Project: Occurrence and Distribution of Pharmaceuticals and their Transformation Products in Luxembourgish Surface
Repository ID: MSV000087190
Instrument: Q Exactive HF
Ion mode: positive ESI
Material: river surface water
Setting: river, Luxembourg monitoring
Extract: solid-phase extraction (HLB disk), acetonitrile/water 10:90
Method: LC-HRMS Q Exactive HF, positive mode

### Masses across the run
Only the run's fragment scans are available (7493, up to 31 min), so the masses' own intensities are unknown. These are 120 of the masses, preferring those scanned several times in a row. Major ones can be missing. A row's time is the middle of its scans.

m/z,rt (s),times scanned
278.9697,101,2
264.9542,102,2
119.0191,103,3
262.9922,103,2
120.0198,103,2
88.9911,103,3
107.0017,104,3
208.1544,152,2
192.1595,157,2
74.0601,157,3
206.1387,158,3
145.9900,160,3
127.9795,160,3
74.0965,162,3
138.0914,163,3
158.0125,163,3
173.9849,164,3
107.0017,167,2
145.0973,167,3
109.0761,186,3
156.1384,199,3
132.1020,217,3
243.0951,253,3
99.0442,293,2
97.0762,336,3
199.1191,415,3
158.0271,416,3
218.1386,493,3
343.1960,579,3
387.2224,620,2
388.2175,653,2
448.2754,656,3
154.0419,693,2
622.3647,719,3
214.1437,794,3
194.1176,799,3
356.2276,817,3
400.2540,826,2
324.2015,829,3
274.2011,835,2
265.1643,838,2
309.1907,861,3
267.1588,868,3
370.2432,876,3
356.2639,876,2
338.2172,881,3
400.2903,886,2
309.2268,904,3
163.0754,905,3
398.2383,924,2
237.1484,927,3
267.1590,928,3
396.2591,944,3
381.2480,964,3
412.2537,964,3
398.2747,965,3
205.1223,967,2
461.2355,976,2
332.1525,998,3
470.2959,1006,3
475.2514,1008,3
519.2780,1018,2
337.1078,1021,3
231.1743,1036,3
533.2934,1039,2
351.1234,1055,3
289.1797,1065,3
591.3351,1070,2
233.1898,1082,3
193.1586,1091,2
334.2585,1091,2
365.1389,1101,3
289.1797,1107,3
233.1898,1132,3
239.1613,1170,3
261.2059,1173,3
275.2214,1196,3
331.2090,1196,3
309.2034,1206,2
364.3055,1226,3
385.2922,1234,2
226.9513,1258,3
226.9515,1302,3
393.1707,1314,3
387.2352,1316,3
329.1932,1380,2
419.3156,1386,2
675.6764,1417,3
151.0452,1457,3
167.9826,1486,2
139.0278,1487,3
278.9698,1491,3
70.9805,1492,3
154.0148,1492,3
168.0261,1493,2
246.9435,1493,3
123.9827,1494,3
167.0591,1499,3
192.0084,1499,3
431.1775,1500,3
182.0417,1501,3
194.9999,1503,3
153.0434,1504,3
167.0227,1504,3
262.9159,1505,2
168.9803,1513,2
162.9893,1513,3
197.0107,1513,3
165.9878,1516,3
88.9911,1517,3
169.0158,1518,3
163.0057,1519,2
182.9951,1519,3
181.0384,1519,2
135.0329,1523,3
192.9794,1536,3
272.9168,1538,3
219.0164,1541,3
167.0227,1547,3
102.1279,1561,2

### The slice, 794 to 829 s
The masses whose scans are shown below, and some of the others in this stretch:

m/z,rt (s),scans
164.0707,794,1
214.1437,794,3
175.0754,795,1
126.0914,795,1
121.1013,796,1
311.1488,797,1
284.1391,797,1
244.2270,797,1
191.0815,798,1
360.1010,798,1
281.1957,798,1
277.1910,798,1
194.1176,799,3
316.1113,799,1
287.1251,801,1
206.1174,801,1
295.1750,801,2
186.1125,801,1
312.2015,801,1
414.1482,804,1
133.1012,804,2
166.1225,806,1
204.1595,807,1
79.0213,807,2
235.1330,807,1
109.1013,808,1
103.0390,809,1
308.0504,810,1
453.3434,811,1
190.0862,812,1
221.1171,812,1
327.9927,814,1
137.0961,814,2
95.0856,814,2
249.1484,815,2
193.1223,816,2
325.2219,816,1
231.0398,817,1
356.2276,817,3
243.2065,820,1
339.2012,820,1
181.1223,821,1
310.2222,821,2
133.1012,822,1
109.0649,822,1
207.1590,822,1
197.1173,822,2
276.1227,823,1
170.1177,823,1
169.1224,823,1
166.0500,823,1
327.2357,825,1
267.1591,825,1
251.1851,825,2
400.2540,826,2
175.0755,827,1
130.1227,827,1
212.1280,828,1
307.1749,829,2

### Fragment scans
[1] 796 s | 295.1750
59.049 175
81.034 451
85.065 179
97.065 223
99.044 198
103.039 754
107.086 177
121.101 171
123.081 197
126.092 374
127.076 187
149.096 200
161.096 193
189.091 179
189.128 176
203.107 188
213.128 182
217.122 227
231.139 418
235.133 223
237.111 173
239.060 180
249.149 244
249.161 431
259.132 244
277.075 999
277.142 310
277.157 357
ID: Small ions: 126.092 C7H12NO+, 103.039 C4H7O3+, 85.065 C5H9O+, 81.034 C5H5O+, 59.049 C3H7O+.

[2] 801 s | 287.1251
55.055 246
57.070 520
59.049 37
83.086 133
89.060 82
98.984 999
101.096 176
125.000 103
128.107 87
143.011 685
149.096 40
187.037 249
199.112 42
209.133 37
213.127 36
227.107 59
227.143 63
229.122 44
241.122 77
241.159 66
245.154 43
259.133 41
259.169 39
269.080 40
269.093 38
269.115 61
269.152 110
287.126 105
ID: C10H24O7P+; most likely C10H23O7P as [M+H]+. No structure assigned. Class: Organic phosphoric acids and derivatives.
Assigned peaks: 55.055 C4H7+; 57.070 C4H9+; 83.086 C6H11+; 89.060 C4H9O2+; 98.984 H4O4P+; 101.096 C6H13O+; 125.000 C2H6O4P+; 143.011 C2H8O5P+; 187.037 C4H12O6P+; 269.115 C10H22O6P+ (H2O lost); 287.126 precursor
Structure candidates for C10H23O7P [M+H]+, most likely first: CCCCOCCOP(=O)(OCCO)OCCO (in silico), p=0.07; CCCCOCCOP(=O)(O)OCCOCCO (in silico), p=0.04; not listed, p=0.89

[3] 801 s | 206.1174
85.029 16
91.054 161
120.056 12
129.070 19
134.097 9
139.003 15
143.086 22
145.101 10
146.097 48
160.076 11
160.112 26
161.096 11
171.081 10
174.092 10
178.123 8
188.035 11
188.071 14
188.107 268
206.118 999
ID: Composition C12H16NO2+; not identified further.
Assigned peaks: 85.029 C4H5O2+; 91.054 C7H7+; 129.070 C10H9+ (C2H7NO2 lost); 143.086 C11H11+ (CH5NO2 lost); 146.097 C10H12N+ (C2H4O2 lost); 160.076 C10H10NO+ (C2H6O lost); 160.112 C11H14N+ (CH2O2 lost); 161.096 C11H13O+ (CH3NO lost); 188.107 C12H14NO+ (H2O lost); 206.118 precursor

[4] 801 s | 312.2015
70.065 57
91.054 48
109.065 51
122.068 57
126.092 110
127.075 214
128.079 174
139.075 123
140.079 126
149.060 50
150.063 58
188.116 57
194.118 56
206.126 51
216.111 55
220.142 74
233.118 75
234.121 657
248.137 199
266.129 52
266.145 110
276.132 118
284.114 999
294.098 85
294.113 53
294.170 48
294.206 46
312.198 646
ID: Small ions: 109.065 C7H9O+, 70.065 C4H8N+.

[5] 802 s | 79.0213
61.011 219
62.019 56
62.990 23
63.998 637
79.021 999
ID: [M+H]+ of C2H6OS: Dimethyl sulfoxide, C[S+](C)[O-].
Assigned peaks: 61.011 C2H5S+ (H2O lost); 79.021 precursor
Structure candidates for C2H6OS [M+H]+, most likely first: Dimethyl sulfoxide, C[S+](C)[O-], p=0.90; not listed, p=0.10

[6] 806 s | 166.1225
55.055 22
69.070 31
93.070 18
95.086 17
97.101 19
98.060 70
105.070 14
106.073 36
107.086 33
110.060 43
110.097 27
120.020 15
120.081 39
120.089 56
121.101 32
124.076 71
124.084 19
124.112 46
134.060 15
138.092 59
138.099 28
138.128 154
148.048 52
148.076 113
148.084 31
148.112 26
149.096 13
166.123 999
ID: Composition C10H16NO+; not identified further.
Assigned peaks: 55.055 C4H7+; 69.070 C5H9+ (C5H7NO lost); 93.070 C7H9+ (C3H7NO lost); 95.086 C7H11+ (C3H5NO lost); 97.101 C7H13+ (C3H3NO lost); 98.060 C5H8NO+ (C5H8 lost); 105.070 C8H9+ (C2H7NO lost); 107.086 C8H11+ (C2H5NO lost); 110.060 C6H8NO+ (C4H8 lost); 110.097 C7H12N+ (C3H4O lost); 120.081 C8H10N+ (C2H6O lost); 121.101 C9H13+ (CH3NO lost); 124.076 C7H10NO+ (C3H6 lost); 124.112 C8H14N+ (C2H2O lost); 138.092 C8H12NO+ (C2H4 lost); 138.128 C9H16N+ (CO lost); 148.112 C10H14N+ (H2O lost); 149.096 C10H13O+ (NH3 lost); 166.123 precursor

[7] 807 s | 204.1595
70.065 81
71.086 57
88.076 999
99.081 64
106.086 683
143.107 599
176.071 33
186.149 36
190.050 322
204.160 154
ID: Composition C10H22NO3+; not identified further. Class: Fatty Acyls.
Assigned peaks: 70.065 C4H8N+; 71.086 C5H11+; 88.076 C4H10NO+; 99.081 C6H11O+; 106.086 C4H12NO2+ (C6H10O lost); 143.107 C8H15O2+ (C2H7NO lost); 204.160 precursor

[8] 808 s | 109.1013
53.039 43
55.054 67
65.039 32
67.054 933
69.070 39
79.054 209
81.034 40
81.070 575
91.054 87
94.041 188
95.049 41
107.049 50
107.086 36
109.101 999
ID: Composition C8H13+; not identified further.
Assigned peaks: 53.039 C4H5+ (C4H8 lost); 55.054 C4H7+ (C4H6 lost); 67.054 C5H7+ (C3H6 lost); 69.070 C5H9+ (C3H4 lost); 79.054 C6H7+ (C2H6 lost); 81.070 C6H9+ (C2H4 lost); 109.101 precursor

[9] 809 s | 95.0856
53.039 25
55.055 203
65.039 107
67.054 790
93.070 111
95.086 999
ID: Composition C7H11+; not identified further.
Assigned peaks: 55.055 C4H7+ (C3H4 lost); 65.039 C5H5+ (C2H6 lost); 67.054 C5H7+ (C2H4 lost); 95.086 precursor

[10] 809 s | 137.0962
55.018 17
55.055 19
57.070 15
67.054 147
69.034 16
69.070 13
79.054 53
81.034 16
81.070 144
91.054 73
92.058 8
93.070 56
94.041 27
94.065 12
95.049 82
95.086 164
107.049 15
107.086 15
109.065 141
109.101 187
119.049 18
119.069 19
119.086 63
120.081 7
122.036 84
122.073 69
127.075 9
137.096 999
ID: Composition C9H13O+; not identified further.
Assigned peaks: 55.018 C3H3O+ (C6H10 lost); 55.055 C4H7+ (C5H6O lost); 57.070 C4H9+ (C5H4O lost); 67.054 C5H7+ (C4H6O lost); 69.034 C4H5O+ (C5H8 lost); 69.070 C5H9+ (C4H4O lost); 79.054 C6H7+ (C3H6O lost); 81.034 C5H5O+ (C4H8 lost); 81.070 C6H9+ (C3H4O lost); 91.054 C7H7+ (C2H6O lost); 93.070 C7H9+ (C2H4O lost); 94.041 C6H6O+•; 95.049 C6H7O+ (C3H6 lost); 95.086 C7H11+ (C2H2O lost); 107.049 C7H7O+ (C2H6 lost); 107.086 C8H11+ (CH2O lost); 109.065 C7H9O+ (C2H4 lost); 109.101 C8H13+ (CO lost); 119.086 C9H11+ (H2O lost); 122.073 C8H10O+•; 137.096 precursor

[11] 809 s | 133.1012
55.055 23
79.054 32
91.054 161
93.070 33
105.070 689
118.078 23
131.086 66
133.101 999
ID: Composition C10H13+; not identified further.
Assigned peaks: 79.054 C6H7+ (C4H6 lost); 91.054 C7H7+ (C3H6 lost); 93.070 C7H9+ (C3H4 lost); 105.070 C8H9+ (C2H4 lost); 133.101 precursor

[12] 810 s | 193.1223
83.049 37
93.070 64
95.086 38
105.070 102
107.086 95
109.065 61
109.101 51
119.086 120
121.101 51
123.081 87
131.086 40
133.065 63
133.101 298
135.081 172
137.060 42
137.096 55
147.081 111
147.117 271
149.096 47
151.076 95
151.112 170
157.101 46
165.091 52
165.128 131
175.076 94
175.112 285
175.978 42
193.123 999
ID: Composition C12H17O2+; not identified further.
Assigned peaks: 83.049 C5H7O+; 93.070 C7H9+; 95.086 C7H11+ (C5H6O2 lost); 105.070 C8H9+ (C4H8O2 lost); 107.086 C8H11+ (C4H6O2 lost); 109.065 C7H9O+ (C5H8O lost); 109.101 C8H13+ (C4H4O2 lost); 119.086 C9H11+ (C3H6O2 lost); 121.101 C9H13+ (C3H4O2 lost); 123.081 C8H11O+ (C4H6O lost); 131.086 C10H11+ (C2H6O2 lost); 133.065 C9H9O+ (C3H8O lost); 133.101 C10H13+ (C2H4O2 lost); 135.081 C9H11O+ (C3H6O lost); 137.060 C8H9O2+ (C4H8 lost); 137.096 C9H13O+ (C3H4O lost); 147.081 C10H11O+ (C2H6O lost); 147.117 C11H15+ (CH2O2 lost); 149.096 C10H13O+ (C2H4O lost); 151.076 C9H11O2+ (C3H6 lost); 151.112 C10H15O+ (C2H2O lost); 157.101 C12H13+ (2 H2O lost); 165.091 C10H13O2+ (C2H4 lost); 165.128 C11H17O+ (CO lost); 175.112 C12H15O+ (H2O lost); 193.123 precursor

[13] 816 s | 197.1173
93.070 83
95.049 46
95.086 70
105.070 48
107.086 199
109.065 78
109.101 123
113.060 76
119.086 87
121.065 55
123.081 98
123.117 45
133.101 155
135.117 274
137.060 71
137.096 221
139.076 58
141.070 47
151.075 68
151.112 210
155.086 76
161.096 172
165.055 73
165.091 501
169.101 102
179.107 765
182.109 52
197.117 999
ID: Composition C11H17O3+; not identified further.
Assigned peaks: 93.070 C7H9+; 95.049 C6H7O+; 95.086 C7H11+; 105.070 C8H9+ (C3H8O3 lost); 107.086 C8H11+ (C3H6O3 lost); 109.065 C7H9O+ (C4H8O2 lost); 109.101 C8H13+ (C3H4O3 lost); 113.060 C6H9O2+ (C5H8O lost); 119.086 C9H11+ (C2H6O3 lost); 121.065 C8H9O+ (C3H8O2 lost); 123.081 C8H11O+ (C3H6O2 lost); 123.117 C9H15+ (C2H2O3 lost); 133.101 C10H13+ (CH2O2 + H2O lost); 135.117 C10H15+ (CH2O3 lost); 137.060 C8H9O2+ (C3H8O lost); 137.096 C9H13O+ (C2H4O2 lost); 139.076 C8H11O2+ (C3H6O lost); 151.075 C9H11O2+ (C2H6O lost); 151.112 C10H15O+ (CH2O2 lost); 161.096 C11H13O+ (2 H2O lost); 165.091 C10H13O2+ (CH4O lost); 179.107 C11H15O2+ (H2O lost); 197.117 precursor

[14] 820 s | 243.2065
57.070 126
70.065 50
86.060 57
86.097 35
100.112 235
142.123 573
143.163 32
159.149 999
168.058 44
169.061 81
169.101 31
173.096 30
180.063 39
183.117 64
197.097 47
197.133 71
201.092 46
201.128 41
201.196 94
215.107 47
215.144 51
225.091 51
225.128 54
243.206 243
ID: C13H27N2O2+; most likely C13H26N2O2 as [M+H]+. No structure assigned.
Assigned peaks: 57.070 C4H9+; 70.065 C4H8N+; 86.060 C4H8NO+; 100.112 C6H14N+; 142.123 C8H16NO+; 159.149 C8H19N2O+ (C5H8O lost); 201.196 C11H25N2O+ (C2H2O lost); 243.206 precursor
Structure candidates for C13H26N2O2 [M+H]+, most likely first: N-(6-acetamidohexyl)-2-methylbutanamide, CCC(C)C(=O)NCCCCCCNC(C)=O, p=0.08; CCCCC(=O)NCCCCCCNC(C)=O (in silico), p=0.05; not listed, p=0.87

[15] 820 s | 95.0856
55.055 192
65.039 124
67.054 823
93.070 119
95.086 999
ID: Composition C7H11+; not identified further.
Assigned peaks: 55.055 C4H7+ (C3H4 lost); 65.039 C5H5+ (C2H6 lost); 67.054 C5H7+ (C2H4 lost); 95.086 precursor

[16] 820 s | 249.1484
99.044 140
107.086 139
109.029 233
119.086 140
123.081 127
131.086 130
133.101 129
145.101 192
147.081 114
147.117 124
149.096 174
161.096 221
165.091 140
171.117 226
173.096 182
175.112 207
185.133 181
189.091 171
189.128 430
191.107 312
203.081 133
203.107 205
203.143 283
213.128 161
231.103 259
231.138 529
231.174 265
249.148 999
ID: Composition C15H21O3+; not identified further.
Assigned peaks: 99.044 C5H7O2+; 107.086 C8H11+; 109.029 C6H5O2+; 119.086 C9H11+; 123.081 C8H11O+; 131.086 C10H11+; 133.101 C10H13+; 145.101 C11H13+; 147.081 C10H11O+; 147.117 C11H15+; 149.096 C10H13O+; 161.096 C11H13O+ (C4H8O2 lost); 165.091 C10H13O2+ (C5H8O lost); 171.117 C13H15+ (C2H6O3 lost); 173.096 C12H13O+ (C3H8O2 lost); 175.112 C12H15O+ (C3H6O2 lost); 185.133 C14H17+ (CH2O2 + H2O lost); 189.091 C12H13O2+ (C3H8O lost); 189.128 C13H17O+ (C2H4O2 lost); 191.107 C12H15O2+ (C3H6O lost); 203.107 C13H15O2+ (C2H6O lost); 203.143 C14H19O+ (CH2O2 lost); 213.128 C15H17O+ (2 H2O lost); 231.138 C15H19O2+ (H2O lost); 249.148 precursor

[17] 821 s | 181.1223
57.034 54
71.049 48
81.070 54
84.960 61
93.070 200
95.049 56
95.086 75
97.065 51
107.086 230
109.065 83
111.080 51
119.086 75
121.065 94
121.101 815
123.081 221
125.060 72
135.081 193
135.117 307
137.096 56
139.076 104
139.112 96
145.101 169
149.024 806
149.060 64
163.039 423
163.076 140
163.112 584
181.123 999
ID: Composition C11H17O2+; not identified further.
Assigned peaks: 57.034 C3H5O+; 71.049 C4H7O+; 81.070 C6H9+; 93.070 C7H9+ (C4H8O2 lost); 95.049 C6H7O+ (C5H10O lost); 95.086 C7H11+ (C4H6O2 lost); 97.065 C6H9O+ (C5H8O lost); 107.086 C8H11+ (C3H6O2 lost); 109.065 C7H9O+ (C4H8O lost); 111.080 C7H11O+ (C4H6O lost); 119.086 C9H11+ (C2H6O2 lost); 121.065 C8H9O+ (C3H8O lost); 121.101 C9H13+ (C2H4O2 lost); 123.081 C8H11O+ (C3H6O lost); 125.060 C7H9O2+ (C4H8 lost); 135.081 C9H11O+ (C2H6O lost); 135.117 C10H15+ (CH2O2 lost); 137.096 C9H13O+ (C2H4O lost); 139.076 C8H11O2+ (C3H6 lost); 139.112 C9H15O+ (C2H2O lost); 145.101 C11H13+ (2 H2O lost); 163.112 C11H15O+ (H2O lost); 181.123 precursor

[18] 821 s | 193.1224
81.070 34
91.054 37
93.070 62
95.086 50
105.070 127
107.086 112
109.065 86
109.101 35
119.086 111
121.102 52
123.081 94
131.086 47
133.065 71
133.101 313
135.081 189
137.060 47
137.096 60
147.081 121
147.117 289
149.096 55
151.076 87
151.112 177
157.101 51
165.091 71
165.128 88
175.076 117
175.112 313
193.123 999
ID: Composition C12H17O2+; not identified further.
Assigned peaks: 81.070 C6H9+; 91.054 C7H7+; 93.070 C7H9+; 95.086 C7H11+ (C5H6O2 lost); 105.070 C8H9+ (C4H8O2 lost); 107.086 C8H11+ (C4H6O2 lost); 109.065 C7H9O+ (C5H8O lost); 109.101 C8H13+ (C4H4O2 lost); 119.086 C9H11+ (C3H6O2 lost); 121.102 C9H13+ (C3H4O2 lost); 123.081 C8H11O+ (C4H6O lost); 131.086 C10H11+ (C2H6O2 lost); 133.065 C9H9O+ (C3H8O lost); 133.101 C10H13+ (C2H4O2 lost); 135.081 C9H11O+ (C3H6O lost); 137.060 C8H9O2+ (C4H8 lost); 137.096 C9H13O+ (C3H4O lost); 147.081 C10H11O+ (C2H6O lost); 147.117 C11H15+ (CH2O2 lost); 149.096 C10H13O+ (C2H4O lost); 151.076 C9H11O2+ (C3H6 lost); 151.112 C10H15O+ (C2H2O lost); 157.101 C12H13+ (2 H2O lost); 165.091 C10H13O2+ (C2H4 lost); 165.128 C11H17O+ (CO lost); 175.112 C12H15O+ (H2O lost); 193.123 precursor

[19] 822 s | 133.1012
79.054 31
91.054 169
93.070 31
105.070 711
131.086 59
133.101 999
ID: Composition C10H13+; not identified further.
Assigned peaks: 79.054 C6H7+ (C4H6 lost); 91.054 C7H7+ (C3H6 lost); 93.070 C7H9+ (C3H4 lost); 105.070 C8H9+ (C2H4 lost); 133.101 precursor

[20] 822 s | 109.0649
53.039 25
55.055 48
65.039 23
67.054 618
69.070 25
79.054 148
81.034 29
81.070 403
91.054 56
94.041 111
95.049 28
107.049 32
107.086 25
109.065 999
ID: Composition C7H9O+; not identified further.
Assigned peaks: 53.039 C4H5+ (C3H4O lost); 55.055 C4H7+ (C3H2O lost); 67.054 C5H7+ (C2H2O lost); 79.054 C6H7+ (CH2O lost); 81.034 C5H5O+ (C2H4 lost); 81.070 C6H9+ (CO lost); 91.054 C7H7+ (H2O lost); 94.041 C6H6O+•; 95.049 C6H7O+ (CH2 lost); 109.065 precursor

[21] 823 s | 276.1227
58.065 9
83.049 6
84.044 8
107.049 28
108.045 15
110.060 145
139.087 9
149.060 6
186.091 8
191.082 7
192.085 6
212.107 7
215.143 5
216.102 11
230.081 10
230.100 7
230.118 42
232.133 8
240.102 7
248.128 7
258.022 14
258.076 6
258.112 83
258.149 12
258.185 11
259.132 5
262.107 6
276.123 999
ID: Composition C15H18NO4+; not identified further.
Assigned peaks: 58.065 C3H8N+; 84.044 C4H6NO+; 107.049 C7H7O+; 108.045 C6H6NO+; 110.060 C6H8NO+; 149.060 C9H9O2+; 186.091 C12H12NO+ (C3H6O3 lost); 212.107 C14H14NO+ (CH2O2 + H2O lost); 216.102 C13H14NO2+ (C2H4O2 lost); 230.081 C13H12NO3+ (C2H6O lost); 230.118 C14H16NO2+ (CH2O2 lost); 232.133 C14H18NO2+ (CO2 lost); 240.102 C15H14NO2+ (2 H2O lost); 248.128 C14H18NO3+ (CO lost); 258.112 C15H16NO3+ (H2O lost); 262.107 C14H16NO4+ (CH2 lost); 276.123 precursor

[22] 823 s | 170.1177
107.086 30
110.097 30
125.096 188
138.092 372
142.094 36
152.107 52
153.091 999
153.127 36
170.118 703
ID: Composition C9H16NO2+; not identified further.
Assigned peaks: 125.096 C8H13O+ (CH3NO lost); 138.092 C8H12NO+ (CH4O lost); 152.107 C9H14NO+ (H2O lost); 153.091 C9H13O2+ (NH3 lost); 170.118 precursor

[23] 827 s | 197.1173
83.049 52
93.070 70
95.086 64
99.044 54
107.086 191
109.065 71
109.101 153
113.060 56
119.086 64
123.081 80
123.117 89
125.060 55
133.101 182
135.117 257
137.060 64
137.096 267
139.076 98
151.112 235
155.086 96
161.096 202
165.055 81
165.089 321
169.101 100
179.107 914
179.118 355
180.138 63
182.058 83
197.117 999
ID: Composition C11H17O3+; not identified further. Class: Benzofurans.
Assigned peaks: 83.049 C5H7O+; 93.070 C7H9+; 95.086 C7H11+; 99.044 C5H7O2+ (C6H10O lost); 107.086 C8H11+ (C3H6O3 lost); 109.065 C7H9O+ (C4H8O2 lost); 109.101 C8H13+ (C3H4O3 lost); 113.060 C6H9O2+ (C5H8O lost); 119.086 C9H11+ (C2H6O3 lost); 123.081 C8H11O+ (C3H6O2 lost); 123.117 C9H15+ (C2H2O3 lost); 125.060 C7H9O2+ (C4H8O lost); 133.101 C10H13+ (CH2O2 + H2O lost); 135.117 C10H15+ (CH2O3 lost); 137.060 C8H9O2+ (C3H8O lost); 137.096 C9H13O+ (C2H4O2 lost); 139.076 C8H11O2+ (C3H6O lost); 151.112 C10H15O+ (CH2O2 lost); 161.096 C11H13O+ (2 H2O lost); 179.107 C11H15O2+ (H2O lost); 197.117 precursor

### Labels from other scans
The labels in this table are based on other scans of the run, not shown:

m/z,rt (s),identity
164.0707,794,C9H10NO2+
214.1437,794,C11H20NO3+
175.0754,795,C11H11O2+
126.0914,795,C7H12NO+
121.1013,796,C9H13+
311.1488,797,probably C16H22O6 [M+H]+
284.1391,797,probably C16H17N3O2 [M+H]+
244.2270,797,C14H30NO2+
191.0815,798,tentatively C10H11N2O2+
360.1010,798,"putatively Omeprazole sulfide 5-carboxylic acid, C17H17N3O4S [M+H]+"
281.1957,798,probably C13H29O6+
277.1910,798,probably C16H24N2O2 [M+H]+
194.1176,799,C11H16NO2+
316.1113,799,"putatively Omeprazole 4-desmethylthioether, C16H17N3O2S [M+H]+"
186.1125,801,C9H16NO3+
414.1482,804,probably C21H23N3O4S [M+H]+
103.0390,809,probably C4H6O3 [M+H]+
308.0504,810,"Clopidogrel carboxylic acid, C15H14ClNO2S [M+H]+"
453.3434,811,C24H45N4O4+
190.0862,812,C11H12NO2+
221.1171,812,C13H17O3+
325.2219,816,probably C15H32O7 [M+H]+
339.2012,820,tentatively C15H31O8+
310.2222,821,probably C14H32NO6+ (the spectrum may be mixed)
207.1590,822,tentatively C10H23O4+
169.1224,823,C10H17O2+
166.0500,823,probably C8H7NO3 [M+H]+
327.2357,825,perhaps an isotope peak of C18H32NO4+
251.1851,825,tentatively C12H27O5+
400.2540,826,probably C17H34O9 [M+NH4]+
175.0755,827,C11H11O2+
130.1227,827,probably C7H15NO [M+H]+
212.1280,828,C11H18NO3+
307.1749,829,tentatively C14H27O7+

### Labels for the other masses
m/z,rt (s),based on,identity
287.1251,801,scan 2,probably C10H23O7P [M+H]+
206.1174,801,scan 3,C12H16NO2+
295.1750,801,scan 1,no label
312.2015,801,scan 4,no label
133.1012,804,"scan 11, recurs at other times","C10H13+ (perhaps background, or a peak's tail)"
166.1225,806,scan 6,C10H16NO+
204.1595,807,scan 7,C10H22NO3+
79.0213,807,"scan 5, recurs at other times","Dimethyl sulfoxide, C2H6OS [M+H]+, usually a lab contaminant (perhaps background, or a peak's tail)"
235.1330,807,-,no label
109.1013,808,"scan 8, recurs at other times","C8H13+ (perhaps background, or a peak's tail)"
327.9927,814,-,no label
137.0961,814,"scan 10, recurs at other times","C9H13O+ (perhaps background, or a peak's tail)"
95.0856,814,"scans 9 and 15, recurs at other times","C7H11+ (perhaps background, or a peak's tail)"
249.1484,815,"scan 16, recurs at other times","C15H21O3+ (perhaps background, or a peak's tail)"
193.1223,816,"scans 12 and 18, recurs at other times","C12H17O2+ (perhaps background, or a peak's tail)"
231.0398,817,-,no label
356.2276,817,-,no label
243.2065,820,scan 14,probably C13H26N2O2 [M+H]+
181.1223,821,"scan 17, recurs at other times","C11H17O2+ (perhaps background, or a peak's tail)"
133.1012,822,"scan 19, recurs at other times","C10H13+ (perhaps background, or a peak's tail)"
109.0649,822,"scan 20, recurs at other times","C7H9O+ (perhaps background, or a peak's tail)"
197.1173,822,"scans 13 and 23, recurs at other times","C11H17O3+ (perhaps background, or a peak's tail)"
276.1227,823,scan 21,C15H18NO4+
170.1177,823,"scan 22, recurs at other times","C9H16NO2+ (perhaps background, or a peak's tail)"
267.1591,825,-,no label